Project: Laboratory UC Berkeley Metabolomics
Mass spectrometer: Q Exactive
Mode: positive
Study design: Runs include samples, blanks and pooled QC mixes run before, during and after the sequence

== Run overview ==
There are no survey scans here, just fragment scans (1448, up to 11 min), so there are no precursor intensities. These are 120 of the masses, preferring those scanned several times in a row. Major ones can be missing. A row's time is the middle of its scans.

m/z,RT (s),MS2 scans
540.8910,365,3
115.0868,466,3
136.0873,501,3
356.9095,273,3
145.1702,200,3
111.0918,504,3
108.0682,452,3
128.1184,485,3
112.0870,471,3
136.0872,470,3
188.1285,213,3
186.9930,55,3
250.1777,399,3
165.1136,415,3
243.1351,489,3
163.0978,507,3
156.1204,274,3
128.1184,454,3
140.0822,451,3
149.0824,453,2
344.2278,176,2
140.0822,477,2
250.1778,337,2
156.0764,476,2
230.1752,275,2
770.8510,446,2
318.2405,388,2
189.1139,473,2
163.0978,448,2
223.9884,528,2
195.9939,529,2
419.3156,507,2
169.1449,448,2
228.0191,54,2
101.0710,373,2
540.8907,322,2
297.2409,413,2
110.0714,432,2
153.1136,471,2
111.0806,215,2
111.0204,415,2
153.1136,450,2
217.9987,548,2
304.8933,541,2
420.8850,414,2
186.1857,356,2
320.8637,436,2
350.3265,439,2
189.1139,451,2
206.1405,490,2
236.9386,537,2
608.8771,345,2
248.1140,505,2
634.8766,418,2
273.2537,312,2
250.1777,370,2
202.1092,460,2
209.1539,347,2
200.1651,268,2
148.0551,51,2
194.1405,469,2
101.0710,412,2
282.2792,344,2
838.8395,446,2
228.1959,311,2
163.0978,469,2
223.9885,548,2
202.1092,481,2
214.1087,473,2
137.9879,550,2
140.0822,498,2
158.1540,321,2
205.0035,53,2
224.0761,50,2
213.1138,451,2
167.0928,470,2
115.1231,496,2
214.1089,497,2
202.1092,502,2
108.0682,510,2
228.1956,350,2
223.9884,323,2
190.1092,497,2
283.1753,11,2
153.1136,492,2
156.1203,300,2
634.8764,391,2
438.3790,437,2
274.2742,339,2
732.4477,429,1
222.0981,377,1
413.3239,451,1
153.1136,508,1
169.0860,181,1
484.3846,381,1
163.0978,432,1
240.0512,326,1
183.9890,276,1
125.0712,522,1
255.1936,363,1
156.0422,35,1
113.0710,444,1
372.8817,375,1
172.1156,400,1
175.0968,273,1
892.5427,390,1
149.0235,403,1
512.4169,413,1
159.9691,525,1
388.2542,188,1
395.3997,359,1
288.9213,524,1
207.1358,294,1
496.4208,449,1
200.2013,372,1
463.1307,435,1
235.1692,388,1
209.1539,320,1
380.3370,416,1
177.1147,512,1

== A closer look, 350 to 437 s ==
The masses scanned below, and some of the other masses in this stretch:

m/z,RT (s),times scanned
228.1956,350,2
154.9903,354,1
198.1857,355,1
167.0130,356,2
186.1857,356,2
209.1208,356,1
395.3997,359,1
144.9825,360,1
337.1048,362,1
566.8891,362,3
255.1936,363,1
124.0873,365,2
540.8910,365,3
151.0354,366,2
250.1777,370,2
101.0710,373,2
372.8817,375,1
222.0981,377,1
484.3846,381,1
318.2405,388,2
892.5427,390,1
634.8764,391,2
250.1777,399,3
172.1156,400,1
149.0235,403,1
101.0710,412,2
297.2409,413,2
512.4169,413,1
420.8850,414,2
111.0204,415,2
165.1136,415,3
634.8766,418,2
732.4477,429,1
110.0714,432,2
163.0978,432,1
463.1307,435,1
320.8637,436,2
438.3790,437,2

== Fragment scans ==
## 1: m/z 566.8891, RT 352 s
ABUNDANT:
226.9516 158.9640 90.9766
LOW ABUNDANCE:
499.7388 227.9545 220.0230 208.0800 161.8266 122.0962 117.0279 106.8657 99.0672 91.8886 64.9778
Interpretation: Reads as salt cluster ion. Estimated probability 0.80.

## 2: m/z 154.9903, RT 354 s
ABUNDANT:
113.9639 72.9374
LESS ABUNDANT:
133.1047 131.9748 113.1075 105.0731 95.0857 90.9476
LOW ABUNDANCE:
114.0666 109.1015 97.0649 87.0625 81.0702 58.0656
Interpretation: Probably not a sample metabolite as such: iron adduct ion, FeC4H7N2O+. Estimated probability 0.95.

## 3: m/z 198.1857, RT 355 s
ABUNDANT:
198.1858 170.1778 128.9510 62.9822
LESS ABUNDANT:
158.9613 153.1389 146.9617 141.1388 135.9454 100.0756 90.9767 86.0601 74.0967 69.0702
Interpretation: Best ion formula, uncertain: C12H24NO+. This spectrum alone may not be enough to confirm it. Much of the strong signal is not assigned to this ion.

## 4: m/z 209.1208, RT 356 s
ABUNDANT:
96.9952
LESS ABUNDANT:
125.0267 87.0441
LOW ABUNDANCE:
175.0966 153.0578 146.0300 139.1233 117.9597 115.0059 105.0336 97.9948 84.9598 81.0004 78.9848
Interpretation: Candidate ion formulas, none certain: C9H21O3S+, score 0.45.

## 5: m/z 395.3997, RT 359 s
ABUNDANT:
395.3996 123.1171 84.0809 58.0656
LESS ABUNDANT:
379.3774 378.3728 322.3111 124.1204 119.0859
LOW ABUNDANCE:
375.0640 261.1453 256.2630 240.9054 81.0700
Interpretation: [M+H]+ of C25H50N2O; a weak lead is N-(2,2,6,6-tetramethylpiperidin-4-yl)hexadecanamide, CCCCCCCCCCCCCCCC(=O)NC1CC(C)(C)NC(C)(C)C1 or something close to it. Estimated probability 0.68. Likely class: Fatty Acyls.
Peak assignments:
- m/z 58.0656 C3H8N+
- m/z 81.0700 C6H9+
- m/z 84.0809 C5H10N+
- m/z 119.0859 C9H11+
- m/z 123.1171 C9H15+
- m/z 256.2630 C16H34NO+
- m/z 322.3111 C21H40NO+ (C4H11N lost)
- m/z 378.3728 C25H48NO+ (NH3 lost)
- m/z 395.3996 C25H51N2O+ precursor

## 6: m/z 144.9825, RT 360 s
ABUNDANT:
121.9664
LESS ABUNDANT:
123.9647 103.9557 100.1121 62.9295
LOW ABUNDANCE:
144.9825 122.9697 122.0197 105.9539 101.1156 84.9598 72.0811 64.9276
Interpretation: Reads as inorganic or metal-containing ion. Estimated probability 0.80.

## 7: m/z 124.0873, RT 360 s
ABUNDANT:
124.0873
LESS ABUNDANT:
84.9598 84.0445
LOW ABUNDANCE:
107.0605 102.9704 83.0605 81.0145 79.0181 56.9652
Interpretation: Best ion formula, uncertain: C6H10N3+.

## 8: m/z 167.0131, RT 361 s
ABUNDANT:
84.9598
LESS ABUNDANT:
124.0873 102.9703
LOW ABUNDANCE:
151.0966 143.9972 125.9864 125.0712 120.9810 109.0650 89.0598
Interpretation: Probably not a sample metabolite as such: calcium adduct ion, CaC5H7N2O2+. Estimated probability 0.89.

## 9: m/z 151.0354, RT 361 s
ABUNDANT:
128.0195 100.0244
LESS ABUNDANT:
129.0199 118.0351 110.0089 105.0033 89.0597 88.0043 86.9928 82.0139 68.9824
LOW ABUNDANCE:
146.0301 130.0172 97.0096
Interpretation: Probably not a sample metabolite as such: magnesium adduct ion, MgC5H7N2O2+. Estimated probability 0.79.

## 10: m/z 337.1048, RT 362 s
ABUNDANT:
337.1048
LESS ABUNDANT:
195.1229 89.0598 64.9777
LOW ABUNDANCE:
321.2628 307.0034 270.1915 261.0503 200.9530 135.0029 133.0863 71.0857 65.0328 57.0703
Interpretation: Best ion formula, uncertain: C18H18NaO5+. This ion alone may not settle the call.

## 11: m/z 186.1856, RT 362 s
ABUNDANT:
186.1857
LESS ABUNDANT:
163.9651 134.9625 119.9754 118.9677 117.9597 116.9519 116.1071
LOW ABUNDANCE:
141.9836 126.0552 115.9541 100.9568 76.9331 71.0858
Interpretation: C11H24NO+; most likely C11H23NO as [M+H]+. No structure assigned.

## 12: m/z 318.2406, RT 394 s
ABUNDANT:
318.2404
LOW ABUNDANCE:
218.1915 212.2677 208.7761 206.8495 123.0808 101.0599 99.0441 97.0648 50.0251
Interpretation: Composition C18H33NNaO2+; not identified further. This ion alone may not settle the call. Estimated probability 0.94.
Peak assignments:
- m/z 97.0648 C6H9O+
- m/z 99.0441 C5H7O2+
- m/z 101.0599 C5H9O2+
- m/z 123.0808 C8H11O+
- m/z 218.1915 C15H24N+
- m/z 318.2404 C18H33NNaO2+ precursor

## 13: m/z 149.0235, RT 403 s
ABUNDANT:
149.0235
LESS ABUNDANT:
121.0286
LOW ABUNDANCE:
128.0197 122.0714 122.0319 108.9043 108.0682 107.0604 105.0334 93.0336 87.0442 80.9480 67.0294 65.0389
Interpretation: Composition C8H5O3+; not identified further. Estimated probability 0.99.
Peak assignments:
- m/z 65.0389 C5H5+ (C3O3 lost)
- m/z 93.0336 C6H5O+ (C2O2 lost)
- m/z 105.0334 C7H5O+ (CO2 lost)
- m/z 121.0286 C7H5O2+ (CO lost)
- m/z 149.0235 C8H5O3+ precursor

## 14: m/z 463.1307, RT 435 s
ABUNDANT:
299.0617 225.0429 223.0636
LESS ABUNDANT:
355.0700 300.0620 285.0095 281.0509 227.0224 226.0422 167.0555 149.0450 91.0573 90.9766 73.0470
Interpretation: [M+H-2H2O]+ of C23H25F3N2O5S; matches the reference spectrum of O=C(O)C1Cc2cccc(S(=O)(=O)N3C(C)CN(c4ccc(OC(F)(F)F)cc4)CC3C)c2C1.
Peak assignments:
- m/z 91.0573 C4H11S+

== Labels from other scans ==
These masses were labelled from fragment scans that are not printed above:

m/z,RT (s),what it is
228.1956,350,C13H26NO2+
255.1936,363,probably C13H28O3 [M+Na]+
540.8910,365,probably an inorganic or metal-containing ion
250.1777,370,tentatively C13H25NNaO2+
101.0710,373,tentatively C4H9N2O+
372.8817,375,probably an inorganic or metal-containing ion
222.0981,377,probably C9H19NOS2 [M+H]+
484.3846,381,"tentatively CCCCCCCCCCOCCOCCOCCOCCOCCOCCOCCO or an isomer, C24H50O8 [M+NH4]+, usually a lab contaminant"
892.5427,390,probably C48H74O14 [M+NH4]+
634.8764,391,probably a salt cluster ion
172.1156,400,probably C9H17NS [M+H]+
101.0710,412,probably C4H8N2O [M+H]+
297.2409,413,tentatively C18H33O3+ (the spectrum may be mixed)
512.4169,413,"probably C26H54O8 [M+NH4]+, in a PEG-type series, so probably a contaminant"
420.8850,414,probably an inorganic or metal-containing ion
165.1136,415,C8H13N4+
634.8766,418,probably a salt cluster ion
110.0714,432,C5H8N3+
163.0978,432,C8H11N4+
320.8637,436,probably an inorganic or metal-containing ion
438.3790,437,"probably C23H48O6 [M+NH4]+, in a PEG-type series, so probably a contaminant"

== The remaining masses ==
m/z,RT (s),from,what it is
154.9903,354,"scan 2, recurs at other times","probably an iron adduct ion (perhaps background, or a peak's tail)"
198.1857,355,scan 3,tentatively C12H24NO+ (the spectrum may be mixed)
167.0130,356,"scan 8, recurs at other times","probably a calcium adduct ion (perhaps background, or a peak's tail)"
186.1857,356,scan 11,probably C11H23NO [M+H]+
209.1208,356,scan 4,unknown
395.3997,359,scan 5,"tentatively N-(2,2,6,6-tetramethylpiperidin-4-yl)hexadecanamide or an isomer, C25H50N2O [M+H]+, usually a lab contaminant"
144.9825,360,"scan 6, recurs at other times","probably an inorganic or metal-containing ion (perhaps background, or a peak's tail)"
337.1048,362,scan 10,tentatively C18H18NaO5+
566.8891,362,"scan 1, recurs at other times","probably a salt cluster ion (perhaps background, or a peak's tail)"
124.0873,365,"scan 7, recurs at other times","tentatively C6H10N3+ (perhaps background, or a peak's tail)"
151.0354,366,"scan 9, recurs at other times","probably a magnesium adduct ion (perhaps background, or a peak's tail)"
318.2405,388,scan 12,probably C18H33NNaO2+
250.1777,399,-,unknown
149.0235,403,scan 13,C8H5O3+
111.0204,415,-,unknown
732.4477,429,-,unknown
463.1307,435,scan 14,"putatively CC1CN(c2ccc(OC(F)(F)F)cc2)CC(C)N1S(=O)(=O)c1cccc2c1CC(C(=O)O)C2, C23H25F3N2O5S [M+H-2H2O]+"